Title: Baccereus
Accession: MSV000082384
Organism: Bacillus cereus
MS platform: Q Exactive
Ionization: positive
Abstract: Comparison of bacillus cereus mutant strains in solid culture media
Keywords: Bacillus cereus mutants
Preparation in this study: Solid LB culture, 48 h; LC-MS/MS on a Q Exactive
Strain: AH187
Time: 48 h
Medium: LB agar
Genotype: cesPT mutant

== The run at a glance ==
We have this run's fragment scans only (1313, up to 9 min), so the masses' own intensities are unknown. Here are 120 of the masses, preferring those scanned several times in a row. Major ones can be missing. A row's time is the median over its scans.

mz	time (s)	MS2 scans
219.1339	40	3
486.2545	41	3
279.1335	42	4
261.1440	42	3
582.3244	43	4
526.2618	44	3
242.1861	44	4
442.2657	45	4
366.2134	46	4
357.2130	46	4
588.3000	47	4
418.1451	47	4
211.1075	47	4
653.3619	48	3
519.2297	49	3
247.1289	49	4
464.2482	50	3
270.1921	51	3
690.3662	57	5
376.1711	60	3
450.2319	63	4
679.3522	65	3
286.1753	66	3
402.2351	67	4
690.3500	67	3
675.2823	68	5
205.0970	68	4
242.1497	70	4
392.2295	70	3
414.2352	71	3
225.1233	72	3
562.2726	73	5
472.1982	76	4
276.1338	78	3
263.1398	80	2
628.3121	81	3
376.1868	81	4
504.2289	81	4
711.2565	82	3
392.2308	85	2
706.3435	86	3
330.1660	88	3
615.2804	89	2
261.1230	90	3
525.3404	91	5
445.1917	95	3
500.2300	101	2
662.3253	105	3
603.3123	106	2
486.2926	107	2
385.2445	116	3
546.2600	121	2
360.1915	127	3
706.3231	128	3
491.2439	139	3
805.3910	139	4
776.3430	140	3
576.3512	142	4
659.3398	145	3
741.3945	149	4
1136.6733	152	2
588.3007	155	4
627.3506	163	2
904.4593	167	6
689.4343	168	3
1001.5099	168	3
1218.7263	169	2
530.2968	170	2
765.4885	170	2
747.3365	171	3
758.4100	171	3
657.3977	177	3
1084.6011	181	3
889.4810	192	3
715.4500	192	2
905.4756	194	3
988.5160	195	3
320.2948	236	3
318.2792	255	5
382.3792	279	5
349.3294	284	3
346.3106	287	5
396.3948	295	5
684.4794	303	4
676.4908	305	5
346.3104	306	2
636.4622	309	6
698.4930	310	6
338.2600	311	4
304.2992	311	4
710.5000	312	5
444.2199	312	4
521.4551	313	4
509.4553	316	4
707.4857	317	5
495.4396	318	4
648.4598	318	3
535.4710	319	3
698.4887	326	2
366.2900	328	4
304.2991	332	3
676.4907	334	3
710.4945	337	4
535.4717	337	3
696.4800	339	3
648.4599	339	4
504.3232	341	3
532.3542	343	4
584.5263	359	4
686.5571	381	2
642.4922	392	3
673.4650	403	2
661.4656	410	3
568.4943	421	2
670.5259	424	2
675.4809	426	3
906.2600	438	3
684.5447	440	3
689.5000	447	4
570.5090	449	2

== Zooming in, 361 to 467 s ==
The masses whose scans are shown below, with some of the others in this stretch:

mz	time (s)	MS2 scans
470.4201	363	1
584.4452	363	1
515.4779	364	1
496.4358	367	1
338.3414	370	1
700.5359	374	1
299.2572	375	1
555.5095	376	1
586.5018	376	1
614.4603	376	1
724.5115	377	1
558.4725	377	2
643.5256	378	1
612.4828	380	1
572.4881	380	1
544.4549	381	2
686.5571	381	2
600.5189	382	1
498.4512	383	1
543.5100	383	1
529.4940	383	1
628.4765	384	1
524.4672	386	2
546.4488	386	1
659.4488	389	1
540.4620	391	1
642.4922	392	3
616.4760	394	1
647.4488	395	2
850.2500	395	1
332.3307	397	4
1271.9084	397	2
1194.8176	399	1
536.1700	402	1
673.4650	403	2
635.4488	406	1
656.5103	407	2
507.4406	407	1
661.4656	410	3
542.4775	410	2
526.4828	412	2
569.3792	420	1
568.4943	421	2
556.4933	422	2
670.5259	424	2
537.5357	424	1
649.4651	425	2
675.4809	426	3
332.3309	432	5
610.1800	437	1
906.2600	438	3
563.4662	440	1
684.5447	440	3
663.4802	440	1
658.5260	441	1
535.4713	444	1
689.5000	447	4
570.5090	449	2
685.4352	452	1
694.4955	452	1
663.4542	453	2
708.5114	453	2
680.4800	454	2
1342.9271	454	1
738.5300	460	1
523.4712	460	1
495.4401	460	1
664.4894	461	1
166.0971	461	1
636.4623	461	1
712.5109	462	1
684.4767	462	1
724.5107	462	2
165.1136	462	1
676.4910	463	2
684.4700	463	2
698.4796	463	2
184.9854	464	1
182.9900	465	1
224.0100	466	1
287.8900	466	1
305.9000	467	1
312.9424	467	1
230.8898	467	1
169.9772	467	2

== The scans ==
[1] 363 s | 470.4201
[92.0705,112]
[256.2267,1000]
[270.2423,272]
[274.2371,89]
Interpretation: Ion formula C28H56NO4+; adduct and structure open. Class: Fatty Acyls.
Peak assignments:
92.0705 = C3H10NO2+
256.2267 = C15H30NO2+
270.2423 = C16H32NO2+
274.2371 = C15H32NO3+

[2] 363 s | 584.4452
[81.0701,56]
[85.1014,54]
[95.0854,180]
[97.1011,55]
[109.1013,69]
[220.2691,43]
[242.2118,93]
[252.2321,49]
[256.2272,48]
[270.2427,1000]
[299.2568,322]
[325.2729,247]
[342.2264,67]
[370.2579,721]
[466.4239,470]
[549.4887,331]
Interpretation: Low-mass fragments fit 109.1013 C8H13+, 97.1011 C7H13+, 95.0854 C7H11+, 85.1014 C6H13+, 81.0701 C6H9+. No confident formula. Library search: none.

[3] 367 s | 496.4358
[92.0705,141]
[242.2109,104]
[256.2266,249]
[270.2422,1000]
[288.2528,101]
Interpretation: Ion C30H58NO4+; neutral C30H57NO4, RDBE 3; structure open.
Peak assignments:
92.0705 = C3H10NO2+
242.2109 = C14H28NO2+
256.2266 = C15H30NO2+
270.2422 = C16H32NO2+
288.2528 = C16H34NO3+

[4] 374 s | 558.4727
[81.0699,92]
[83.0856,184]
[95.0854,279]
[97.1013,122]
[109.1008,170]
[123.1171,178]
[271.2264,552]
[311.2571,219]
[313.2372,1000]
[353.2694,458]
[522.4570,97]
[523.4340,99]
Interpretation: Ion formula C32H64NO6+; adduct and structure open.
Peak assignments:
81.0699 = C6H9+
83.0856 = C6H11+
95.0854 = C7H11+
97.1013 = C7H13+
109.1008 = C8H13+
123.1171 = C9H15+
271.2264 = C16H31O3+
311.2571 = C19H35O3+
313.2372 = C18H33O4+
523.4340 = C32H59O5+

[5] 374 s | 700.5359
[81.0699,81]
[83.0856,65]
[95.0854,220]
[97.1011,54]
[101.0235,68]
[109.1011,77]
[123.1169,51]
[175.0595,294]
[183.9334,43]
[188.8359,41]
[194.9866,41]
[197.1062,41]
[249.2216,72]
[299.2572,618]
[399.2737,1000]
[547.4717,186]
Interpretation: Candidate ion formulas, none certain: C39H74NO9+ 0.76. Top candidate: [M+H]+ of C39H73NO9. Assuming C39H74NO9+: fragments: 547.4717 C35H63O4+, 399.2737 C22H39O6+, 299.2572 C18H35O3+, 249.2216 C17H29O+, 175.0595 C7H11O5+, 123.1169 C9H15+, 109.1011 C8H13+, 101.0235 C4H5O3+, 97.1011 C7H13+, 95.0854 C7H11+, 83.0856 C6H11+, 81.0699 C6H9+. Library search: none.

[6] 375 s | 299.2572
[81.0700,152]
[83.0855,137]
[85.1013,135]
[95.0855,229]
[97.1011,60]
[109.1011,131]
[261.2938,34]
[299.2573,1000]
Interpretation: Ion formula C18H35O3+; adduct and structure open. Possibly formed in the source.
Peak assignments:
81.0700 = C6H9+
83.0855 = C6H11+
85.1013 = C6H13+
95.0855 = C7H11+
97.1011 = C7H13+
109.1011 = C8H13+
299.2573 = precursor

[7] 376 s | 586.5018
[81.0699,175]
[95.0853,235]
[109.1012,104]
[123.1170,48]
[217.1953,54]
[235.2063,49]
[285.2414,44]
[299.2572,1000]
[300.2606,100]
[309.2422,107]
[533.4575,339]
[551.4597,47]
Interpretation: Ion formula probably C34H68NO6+.
Peak assignments:
81.0699 = C6H9+
95.0853 = C7H11+
109.1012 = C8H13+
123.1170 = C9H15+
217.1953 = C16H25+
235.2063 = C16H27O+
285.2414 = C17H33O3+
299.2572 = C18H35O3+
309.2422 = C19H33O3+
533.4575 = C34H61O4+

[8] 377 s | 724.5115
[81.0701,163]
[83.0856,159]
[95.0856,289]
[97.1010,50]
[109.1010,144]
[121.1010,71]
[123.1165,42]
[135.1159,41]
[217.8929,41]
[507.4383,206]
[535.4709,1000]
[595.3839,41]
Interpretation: [M+NH4]+ of PG 31:1, C37H71O10P (rule-based lipid annotation).
Peak assignments:
81.0701 = C6H9+
83.0856 = C6H11+
95.0856 = C7H11+
97.1010 = C7H13+
109.1010 = C8H13+
121.1010 = C9H13+
123.1165 = C9H15+
135.1159 = C10H15+
507.4383 = C32H59O4+
535.4709 = C34H63O4+

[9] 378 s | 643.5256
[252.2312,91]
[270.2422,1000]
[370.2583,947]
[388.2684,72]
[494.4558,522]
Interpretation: Ion C36H71N2O7+, likely [M+NH4]+ of C36H67NO7; structure open. Class: Fatty Acyls.
Chance of each structure for C36H67NO7 [M+NH4]+:
CCCCCCCCCCCCCCCC(=O)OCC(COC(=O)CCC(=O)O)NC(=O)CCCCCCCCCCCC (in silico), p=0.13
none of these, p=0.87
Peak assignments:
252.2312 = C16H30NO+
270.2422 = C16H32NO2+
370.2583 = C20H36NO5+
388.2684 = C20H38NO6+
494.4558 = C31H60NO3+

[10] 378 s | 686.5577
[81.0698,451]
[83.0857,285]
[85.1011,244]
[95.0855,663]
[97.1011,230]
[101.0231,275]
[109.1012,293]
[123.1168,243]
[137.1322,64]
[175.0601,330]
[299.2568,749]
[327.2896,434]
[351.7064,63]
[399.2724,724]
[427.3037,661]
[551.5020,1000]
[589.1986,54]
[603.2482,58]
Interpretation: Ion C39H76NO8+, likely [M+NH4]+ of C39H72O8; structure open. Class: Glycerolipids.
Peak assignments:
81.0698 = C6H9+
83.0857 = C6H11+
85.1011 = C6H13+
95.0855 = C7H11+
97.1011 = C7H13+
101.0231 = C4H5O3+
109.1012 = C8H13+
123.1168 = C9H15+
137.1322 = C10H17+
175.0601 = C7H11O5+
299.2568 = C18H35O3+
327.2896 = C20H39O3+
399.2724 = C22H39O6+
427.3037 = C24H43O6+
551.5020 = C35H67O4+

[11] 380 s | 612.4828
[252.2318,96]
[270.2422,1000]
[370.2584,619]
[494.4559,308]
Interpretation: Ion formula C35H66NO7+; adduct and structure open.
Peak assignments:
252.2318 = C16H30NO+
270.2422 = C16H32NO2+
370.2584 = C20H36NO5+
494.4559 = C31H60NO3+

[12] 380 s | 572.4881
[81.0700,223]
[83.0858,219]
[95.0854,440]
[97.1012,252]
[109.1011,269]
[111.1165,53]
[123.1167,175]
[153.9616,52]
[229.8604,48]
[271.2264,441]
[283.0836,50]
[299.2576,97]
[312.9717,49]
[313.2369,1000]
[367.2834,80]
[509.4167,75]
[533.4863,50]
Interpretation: Ion formula probably C33H66NO6+.
Peak assignments:
81.0700 = C6H9+
83.0858 = C6H11+
95.0854 = C7H11+
97.1012 = C7H13+
109.1011 = C8H13+
111.1165 = C8H15+
123.1167 = C9H15+
271.2264 = C16H31O3+
299.2576 = C18H35O3+
313.2369 = C18H33O4+

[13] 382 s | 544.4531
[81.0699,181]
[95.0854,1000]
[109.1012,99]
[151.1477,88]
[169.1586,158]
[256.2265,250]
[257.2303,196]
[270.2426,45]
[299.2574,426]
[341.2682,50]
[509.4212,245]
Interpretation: Ion formula C31H62NO6+; adduct and structure open.
Peak assignments:
81.0699 = C6H9+
95.0854 = C7H11+
109.1012 = C8H13+
151.1477 = C11H19+
169.1586 = C11H21O+
256.2265 = C15H30NO2+
270.2426 = C16H32NO2+
299.2574 = C18H35O3+
341.2682 = C20H37O4+
509.4212 = C31H57O5+

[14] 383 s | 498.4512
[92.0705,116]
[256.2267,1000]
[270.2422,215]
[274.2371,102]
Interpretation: Ion formula C30H60NO4+; adduct and structure open.
Peak assignments:
92.0705 = C3H10NO2+
256.2267 = C15H30NO2+
270.2422 = C16H32NO2+
274.2371 = C15H32NO3+

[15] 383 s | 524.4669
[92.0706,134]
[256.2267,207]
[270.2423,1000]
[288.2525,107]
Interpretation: Ion C32H62NO4+, likely [M+H]+ of C32H61NO4; structure open.
Peak assignments:
92.0706 = C3H10NO2+
256.2267 = C15H30NO2+
270.2423 = C16H32NO2+
288.2525 = C16H34NO3+

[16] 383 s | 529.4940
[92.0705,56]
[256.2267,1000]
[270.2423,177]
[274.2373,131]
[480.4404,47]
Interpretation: Ion formula probably C31H65N2O4+.
Peak assignments:
92.0705 = C3H10NO2+
256.2267 = C15H30NO2+
270.2423 = C16H32NO2+
274.2373 = C15H32NO3+
480.4404 = C30H58NO3+

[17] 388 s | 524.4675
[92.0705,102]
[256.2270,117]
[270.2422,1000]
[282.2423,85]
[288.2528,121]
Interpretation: Ion C32H62NO4+, likely [M+H]+ of C32H61NO4; structure open.
Peak assignments:
92.0705 = C3H10NO2+
256.2270 = C15H30NO2+
270.2422 = C16H32NO2+
282.2423 = C17H32NO2+
288.2528 = C16H34NO3+

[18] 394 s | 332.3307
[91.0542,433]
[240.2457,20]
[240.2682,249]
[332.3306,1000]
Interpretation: Benzyl-dimethyl-tetradecylammonium, CCCCCCCCCCCCCC[N+](C)(C)Cc1ccccc1 or a close isomer (C23H42N, [M]+). Class: Benzene and substituted derivatives.
Chance of each structure for C23H42N [M]+:
Benzyl-dimethyl-tetradecylammonium, CCCCCCCCCCCCCC[N+](C)(C)Cc1ccccc1, p=0.49
none of these, p=0.51
Peak assignments:
91.0542 = C7H7+
240.2682 = C16H34N+
332.3306 = precursor

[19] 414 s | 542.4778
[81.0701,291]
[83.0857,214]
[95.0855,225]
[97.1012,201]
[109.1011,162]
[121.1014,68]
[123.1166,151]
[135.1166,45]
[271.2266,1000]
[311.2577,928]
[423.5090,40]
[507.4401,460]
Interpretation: The fragments point to diacylglycerol: DG 13:0_16:1, C32H60O5, [M+NH4]+.
Peak assignments:
81.0701 = C6H9+
83.0857 = C6H11+
95.0855 = C7H11+
97.1012 = C7H13+
109.1011 = C8H13+
121.1014 = C9H13+
123.1166 = C9H15+
135.1166 = C10H15+
271.2266 = C16H31O3+
311.2577 = C19H35O3+
507.4401 = C32H59O4+

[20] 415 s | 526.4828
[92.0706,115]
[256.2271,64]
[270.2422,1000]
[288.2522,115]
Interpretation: Ion formula C32H64NO4+; adduct and structure open.
Peak assignments:
92.0706 = C3H10NO2+
256.2271 = C15H30NO2+
270.2422 = C16H32NO2+
288.2522 = C16H34NO3+

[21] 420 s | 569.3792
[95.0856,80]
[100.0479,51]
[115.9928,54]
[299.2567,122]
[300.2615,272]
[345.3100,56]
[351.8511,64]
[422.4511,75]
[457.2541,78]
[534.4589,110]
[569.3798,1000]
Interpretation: Ion formula probably C33H54NaO6+. This scan alone may not settle the call.

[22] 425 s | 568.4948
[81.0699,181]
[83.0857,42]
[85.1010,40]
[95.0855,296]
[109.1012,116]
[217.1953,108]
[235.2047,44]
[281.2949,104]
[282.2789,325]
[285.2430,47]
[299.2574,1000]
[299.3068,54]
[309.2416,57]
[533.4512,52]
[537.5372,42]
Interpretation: Ion formula C34H66NO5+; adduct and structure open. Class: Glycerolipids.
Peak assignments:
81.0699 = C6H9+
83.0857 = C6H11+
85.1010 = C6H13+
95.0855 = C7H11+
109.1012 = C8H13+
217.1953 = C16H25+
235.2047 = C16H27O+
282.2789 = C18H36NO+
285.2430 = C17H33O3+
299.2574 = C18H35O3+
309.2416 = C19H33O3+

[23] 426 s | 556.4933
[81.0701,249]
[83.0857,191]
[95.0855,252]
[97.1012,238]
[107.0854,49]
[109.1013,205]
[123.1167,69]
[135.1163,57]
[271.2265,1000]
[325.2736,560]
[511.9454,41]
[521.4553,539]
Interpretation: The fragments point to diacylglycerol: DG 13:0_17:1, C33H62O5, [M+NH4]+.
Peak assignments:
81.0701 = C6H9+
83.0857 = C6H11+
95.0855 = C7H11+
97.1012 = C7H13+
107.0854 = C8H11+
109.1013 = C8H13+
123.1167 = C9H15+
135.1163 = C10H15+
271.2265 = C16H31O3+
325.2736 = C20H37O3+
521.4553 = C33H61O4+

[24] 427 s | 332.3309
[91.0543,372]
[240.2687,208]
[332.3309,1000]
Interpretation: Ion formula C23H42N+; adduct and structure open.
Peak assignments:
91.0543 = C7H7+
240.2687 = C16H34N+
332.3309 = precursor

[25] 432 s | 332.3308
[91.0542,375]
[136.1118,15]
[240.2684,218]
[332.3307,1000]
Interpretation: Benzyl-dimethyl-tetradecylammonium, CCCCCCCCCCCCCC[N+](C)(C)Cc1ccccc1 or a close isomer (C23H42N, [M]+).
Chance of each structure for C23H42N [M]+:
Benzyl-dimethyl-tetradecylammonium, CCCCCCCCCCCCCC[N+](C)(C)Cc1ccccc1, p=0.49
none of these, p=0.51
Peak assignments:
91.0542 = C7H7+
136.1118 = C9H14N+
240.2684 = C16H34N+
332.3307 = precursor

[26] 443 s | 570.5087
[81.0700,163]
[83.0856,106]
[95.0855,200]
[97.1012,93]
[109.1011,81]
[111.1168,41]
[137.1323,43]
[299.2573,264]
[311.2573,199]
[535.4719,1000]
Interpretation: Fragments are those of a diacylglycerol. Mass fits DG 15:0_16:1, C34H64O5, as [M+NH4]+.
Peak assignments:
81.0700 = C6H9+
83.0856 = C6H11+
95.0855 = C7H11+
97.1012 = C7H13+
109.1011 = C8H13+
111.1168 = C8H15+
137.1323 = C10H17+
299.2573 = C18H35O3+
311.2573 = C19H35O3+
535.4719 = C34H63O4+

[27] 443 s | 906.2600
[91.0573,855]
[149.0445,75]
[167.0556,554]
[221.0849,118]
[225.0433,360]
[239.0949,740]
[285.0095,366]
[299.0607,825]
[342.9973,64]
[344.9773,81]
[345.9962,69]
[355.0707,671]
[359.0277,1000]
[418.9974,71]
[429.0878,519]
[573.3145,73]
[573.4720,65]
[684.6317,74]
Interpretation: Reads as siloxane background ion.

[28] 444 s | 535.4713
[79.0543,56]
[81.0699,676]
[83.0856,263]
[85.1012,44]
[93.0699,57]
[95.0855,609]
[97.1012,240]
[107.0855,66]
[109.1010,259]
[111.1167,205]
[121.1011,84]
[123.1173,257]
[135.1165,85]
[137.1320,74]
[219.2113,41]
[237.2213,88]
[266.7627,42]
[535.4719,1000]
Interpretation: Ion formula probably C34H63O4+.
Peak assignments:
79.0543 = C6H7+
81.0699 = C6H9+
83.0856 = C6H11+
85.1012 = C6H13+
93.0699 = C7H9+
95.0855 = C7H11+
97.1012 = C7H13+
107.0855 = C8H11+
109.1010 = C8H13+
111.1167 = C8H15+
121.1011 = C9H13+
123.1173 = C9H15+
135.1165 = C10H15+
137.1320 = C10H17+
219.2113 = C16H27+
237.2213 = C16H29O+
535.4719 = precursor

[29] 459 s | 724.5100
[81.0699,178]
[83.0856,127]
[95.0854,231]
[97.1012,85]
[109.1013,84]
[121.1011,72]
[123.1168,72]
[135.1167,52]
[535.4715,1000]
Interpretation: Level 3: PG 31:1 | C37H71O10P | [M+NH4]+.
Peak assignments:
81.0699 = C6H9+
83.0856 = C6H11+
95.0854 = C7H11+
97.1012 = C7H13+
109.1013 = C8H13+
121.1011 = C9H13+
123.1168 = C9H15+
135.1167 = C10H15+
535.4715 = C34H63O4+

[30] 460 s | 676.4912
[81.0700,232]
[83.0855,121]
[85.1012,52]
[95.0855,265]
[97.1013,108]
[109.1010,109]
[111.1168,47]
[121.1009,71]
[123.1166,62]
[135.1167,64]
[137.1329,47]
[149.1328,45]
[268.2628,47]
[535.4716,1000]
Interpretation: Fragments are those of a phosphatidylethanolamine. Mass fits PE 31:1, C36H70NO8P, as [M+H]+.
Peak assignments:
81.0700 = C6H9+
83.0855 = C6H11+
85.1012 = C6H13+
95.0855 = C7H11+
97.1013 = C7H13+
109.1010 = C8H13+
111.1168 = C8H15+
121.1009 = C9H13+
123.1166 = C9H15+
135.1167 = C10H15+
137.1329 = C10H17+
149.1328 = C11H17+
268.2628 = C17H34NO+
535.4716 = C34H63O4+

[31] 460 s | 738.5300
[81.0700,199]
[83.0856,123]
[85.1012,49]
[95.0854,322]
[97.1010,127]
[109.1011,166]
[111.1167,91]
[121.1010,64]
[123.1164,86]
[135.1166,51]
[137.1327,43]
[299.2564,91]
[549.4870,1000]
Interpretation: [M+NH4]+ of PG 32:1, C38H73O10P (rule-based lipid annotation).
Peak assignments:
81.0700 = C6H9+
83.0856 = C6H11+
85.1012 = C6H13+
95.0854 = C7H11+
97.1010 = C7H13+
109.1011 = C8H13+
111.1167 = C8H15+
121.1010 = C9H13+
123.1164 = C9H15+
135.1166 = C10H15+
137.1327 = C10H17+
299.2564 = C18H35O3+
549.4870 = C35H65O4+

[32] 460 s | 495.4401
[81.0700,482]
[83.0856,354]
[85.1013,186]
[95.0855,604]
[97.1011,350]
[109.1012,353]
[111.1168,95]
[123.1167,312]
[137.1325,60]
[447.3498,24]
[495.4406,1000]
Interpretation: Ion formula probably C31H59O4+.
Peak assignments:
81.0700 = C6H9+
83.0856 = C6H11+
85.1013 = C6H13+
95.0855 = C7H11+
97.1011 = C7H13+
109.1012 = C8H13+
111.1168 = C8H15+
123.1167 = C9H15+
137.1325 = C10H17+
495.4406 = precursor

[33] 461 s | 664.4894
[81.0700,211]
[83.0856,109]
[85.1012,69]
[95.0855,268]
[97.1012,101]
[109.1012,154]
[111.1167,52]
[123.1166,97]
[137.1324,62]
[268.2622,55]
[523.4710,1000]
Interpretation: Lipid: PE 30:0 (C35H70NO8P, [M+H]+).
Peak assignments:
81.0700 = C6H9+
83.0856 = C6H11+
85.1012 = C6H13+
95.0855 = C7H11+
97.1012 = C7H13+
109.1012 = C8H13+
111.1167 = C8H15+
123.1166 = C9H15+
137.1324 = C10H17+
268.2622 = C17H34NO+
523.4710 = C33H63O4+

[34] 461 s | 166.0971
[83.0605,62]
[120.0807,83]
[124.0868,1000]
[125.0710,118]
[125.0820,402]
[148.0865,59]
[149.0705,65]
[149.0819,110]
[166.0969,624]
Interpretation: Ion C8H12N3O+, likely [M+H]+ of C8H11N3O; structure open.
Chance of each structure for C8H11N3O [M+H]+:
N-(2,5-dimethylpyrimidin-4-yl)acetamide, CC(=O)Nc1nc(C)ncc1C (in silico), p=0.09
CC(=O)Nc1cnc(C)nc1C (in silico), p=0.04
CC(=O)Nc1nc(C)cnc1C (in silico), p=0.04
none of these, p=0.83
Peak assignments:
83.0605 = C4H7N2+
124.0868 = C6H10N3+
125.0710 = C6H9N2O+
148.0865 = C8H10N3+
149.0705 = C8H9N2O+
166.0969 = precursor

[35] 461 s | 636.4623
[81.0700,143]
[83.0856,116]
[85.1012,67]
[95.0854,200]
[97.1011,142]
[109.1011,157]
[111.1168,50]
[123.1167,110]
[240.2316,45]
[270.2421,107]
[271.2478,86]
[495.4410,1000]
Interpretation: Lipid: PE 28:0 (C33H66NO8P, [M+H]+).
Peak assignments:
81.0700 = C6H9+
83.0856 = C6H11+
85.1012 = C6H13+
95.0854 = C7H11+
97.1011 = C7H13+
109.1011 = C8H13+
111.1168 = C8H15+
123.1167 = C9H15+
240.2316 = C15H30NO+
270.2421 = C16H32NO2+
495.4410 = C31H59O4+

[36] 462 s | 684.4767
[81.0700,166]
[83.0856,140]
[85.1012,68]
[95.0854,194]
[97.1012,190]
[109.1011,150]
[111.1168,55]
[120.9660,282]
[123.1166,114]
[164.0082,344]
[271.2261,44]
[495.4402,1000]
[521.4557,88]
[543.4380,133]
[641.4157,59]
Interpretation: phosphatidylglycerol (or its isomer BMP); PG 28:0; C34H67O10P; [M+NH4]+.
Peak assignments:
81.0700 = C6H9+
83.0856 = C6H11+
85.1012 = C6H13+
95.0854 = C7H11+
97.1012 = C7H13+
109.1011 = C8H13+
111.1168 = C8H15+
123.1166 = C9H15+
271.2261 = C16H31O3+
495.4402 = C31H59O4+
521.4557 = C33H61O4+

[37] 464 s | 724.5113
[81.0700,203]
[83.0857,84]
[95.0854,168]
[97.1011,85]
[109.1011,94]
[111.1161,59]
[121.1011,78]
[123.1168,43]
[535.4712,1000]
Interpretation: [M+NH4]+ of PG 31:1, C37H71O10P (rule-based lipid annotation). Sum composition; the individual chains are not resolved.
Peak assignments:
81.0700 = C6H9+
83.0857 = C6H11+
95.0854 = C7H11+
97.1011 = C7H13+
109.1011 = C8H13+
111.1161 = C8H15+
121.1011 = C9H13+
123.1168 = C9H15+
535.4712 = C34H63O4+

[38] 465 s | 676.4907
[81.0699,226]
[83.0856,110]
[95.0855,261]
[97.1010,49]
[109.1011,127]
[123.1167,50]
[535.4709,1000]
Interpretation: [M+H]+ of PE 31:1, C36H70NO8P (rule-based lipid annotation).
Peak assignments:
81.0699 = C6H9+
83.0856 = C6H11+
95.0855 = C7H11+
97.1010 = C7H13+
109.1011 = C8H13+
123.1167 = C9H15+
535.4709 = C34H63O4+

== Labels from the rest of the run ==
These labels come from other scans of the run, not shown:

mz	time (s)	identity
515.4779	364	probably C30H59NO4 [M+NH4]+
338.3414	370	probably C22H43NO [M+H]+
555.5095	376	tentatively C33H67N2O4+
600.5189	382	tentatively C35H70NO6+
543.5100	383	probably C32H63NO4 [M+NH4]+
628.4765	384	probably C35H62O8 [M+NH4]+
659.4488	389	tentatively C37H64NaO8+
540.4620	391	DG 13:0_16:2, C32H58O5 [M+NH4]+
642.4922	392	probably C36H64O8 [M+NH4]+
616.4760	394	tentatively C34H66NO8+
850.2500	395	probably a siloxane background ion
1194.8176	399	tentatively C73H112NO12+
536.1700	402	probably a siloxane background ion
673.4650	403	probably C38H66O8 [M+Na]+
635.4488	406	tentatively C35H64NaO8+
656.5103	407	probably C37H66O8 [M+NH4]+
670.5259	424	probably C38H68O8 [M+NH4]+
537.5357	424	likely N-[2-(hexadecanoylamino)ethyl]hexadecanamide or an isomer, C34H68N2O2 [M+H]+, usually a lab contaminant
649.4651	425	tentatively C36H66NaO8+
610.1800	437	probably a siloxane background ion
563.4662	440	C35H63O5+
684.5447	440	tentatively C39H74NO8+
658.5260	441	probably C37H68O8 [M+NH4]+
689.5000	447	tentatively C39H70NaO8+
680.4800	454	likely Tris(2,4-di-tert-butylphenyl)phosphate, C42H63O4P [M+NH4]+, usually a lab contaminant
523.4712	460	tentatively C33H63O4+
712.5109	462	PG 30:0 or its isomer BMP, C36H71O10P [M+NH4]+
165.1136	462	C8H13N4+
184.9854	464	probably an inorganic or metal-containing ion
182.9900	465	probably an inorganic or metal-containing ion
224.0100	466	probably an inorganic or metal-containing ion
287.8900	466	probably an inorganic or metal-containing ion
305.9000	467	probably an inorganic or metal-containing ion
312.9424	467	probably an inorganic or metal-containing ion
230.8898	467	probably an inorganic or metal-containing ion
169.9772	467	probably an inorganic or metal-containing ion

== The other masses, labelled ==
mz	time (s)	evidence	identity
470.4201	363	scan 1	C28H56NO4+
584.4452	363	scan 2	unassigned
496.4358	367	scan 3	C30H58NO4+
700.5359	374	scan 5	unassigned
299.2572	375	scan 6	C18H35O3+
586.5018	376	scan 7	tentatively C34H68NO6+
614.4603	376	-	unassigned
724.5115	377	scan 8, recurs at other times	PG 31:1 or its isomer BMP, C37H71O10P [M+NH4]+ (perhaps background, or a peak's tail)
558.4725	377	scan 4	C32H64NO6+
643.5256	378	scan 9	probably C36H67NO7 [M+NH4]+
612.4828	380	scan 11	C35H66NO7+
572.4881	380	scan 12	tentatively C33H66NO6+
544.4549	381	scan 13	C31H62NO6+
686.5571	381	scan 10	probably C39H72O8 [M+NH4]+
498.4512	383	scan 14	C30H60NO4+
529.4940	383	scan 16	tentatively C31H65N2O4+
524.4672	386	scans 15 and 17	probably C32H61NO4 [M+H]+
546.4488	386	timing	probably [M+Na]+ of the molecule that gives 524.4672 (C32H61NO4)
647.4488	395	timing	probably [M+Na]+ of the molecule that gives 642.4922 (C36H64O8)
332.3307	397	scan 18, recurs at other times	Benzyl-dimethyl-tetradecylammonium or an isomer, C23H42N [M]+, usually a lab contaminant (perhaps background, or a peak's tail)
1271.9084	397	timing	probably [2M+Na]+ of the molecule that gives 642.4922 (C36H64O8)
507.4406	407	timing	probably [M+H-H2O]+ of the molecule that gives 542.4775 (DG 13:0_16:1)
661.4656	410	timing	probably [M+Na]+ of the molecule that gives 656.5103 (C37H66O8)
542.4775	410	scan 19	DG 13:0_16:1, C32H60O5 [M+NH4]+
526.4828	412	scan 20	C32H64NO4+
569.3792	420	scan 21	tentatively C33H54NaO6+
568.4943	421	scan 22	C34H66NO5+
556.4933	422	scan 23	DG 13:0_17:1, C33H62O5 [M+NH4]+
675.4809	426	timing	probably [M+Na]+ of the molecule that gives 670.5259 (C38H68O8)
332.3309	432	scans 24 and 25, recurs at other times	Benzyl-dimethyl-tetradecylammonium or an isomer, C23H42N [M]+, usually a lab contaminant (perhaps background, or a peak's tail)
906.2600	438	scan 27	probably a siloxane background ion
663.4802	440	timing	probably [M+Na]+ of the molecule that gives 658.5260 (C37H68O8)
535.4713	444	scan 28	tentatively C34H63O4+
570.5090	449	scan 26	DG 15:0_16:1, C34H64O5 [M+NH4]+
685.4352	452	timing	probably [M+Na]+ of the molecule that gives 680.4800 (likely Tris(2,4-di-tert-butylphenyl)phosphate), usually a lab contaminant
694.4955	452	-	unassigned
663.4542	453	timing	probably [M+H]+ of the molecule that gives 680.4800 (likely Tris(2,4-di-tert-butylphenyl)phosphate), usually a lab contaminant
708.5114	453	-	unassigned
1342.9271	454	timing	probably [2M+NH4]+ of the molecule that gives 680.4800 (likely Tris(2,4-di-tert-butylphenyl)phosphate), usually a lab contaminant
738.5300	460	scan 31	PG 32:1 or its isomer BMP, C38H73O10P [M+NH4]+
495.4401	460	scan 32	tentatively C31H59O4+
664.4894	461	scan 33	PE 30:0, C35H70NO8P [M+H]+
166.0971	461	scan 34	probably C8H11N3O [M+H]+
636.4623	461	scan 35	PE 28:0, C33H66NO8P [M+H]+
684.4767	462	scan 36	PG 28:0 or its isomer BMP, C34H67O10P [M+NH4]+
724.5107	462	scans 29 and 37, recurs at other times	PG 31:1 or its isomer BMP, C37H71O10P [M+NH4]+ (perhaps background, or a peak's tail)
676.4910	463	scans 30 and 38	PE 31:1, C36H70NO8P [M+H]+
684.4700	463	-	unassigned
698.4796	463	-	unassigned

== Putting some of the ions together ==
- At 386 s, 2 masses probably come from one molecule, C32H61NO4: 524.4672 [M+H]+ and 546.4488 [M+Na]+.
- At 392 s, 3 masses probably come from one molecule, C36H64O8: 642.4922 [M+NH4]+, 647.4488 [M+Na]+ and 1271.9084 [2M+Na]+.
- At 407 s, 2 masses probably come from one molecule, C37H66O8: 656.5103 [M+NH4]+ and 661.4656 [M+Na]+.
- At 410 s, 2 masses probably come from one molecule, DG 13:0_16:1 (C32H60O5): 542.4775 [M+NH4]+ and 507.4406 [M+H-H2O]+.
- At 424 s, 2 masses probably come from one molecule, C38H68O8: 670.5259 [M+NH4]+ and 675.4809 [M+Na]+.
- At 441 s, 2 masses probably come from one molecule, C37H68O8: 658.5260 [M+NH4]+ and 663.4802 [M+Na]+.
- At 454 s, 4 masses probably come from one molecule, likely Tris(2,4-di-tert-butylphenyl)phosphate (C42H63O4P), usually a lab contaminant: 680.4800 [M+NH4]+, 663.4542 [M+H]+, 685.4352 [M+Na]+ and 1342.9271 [2M+NH4]+.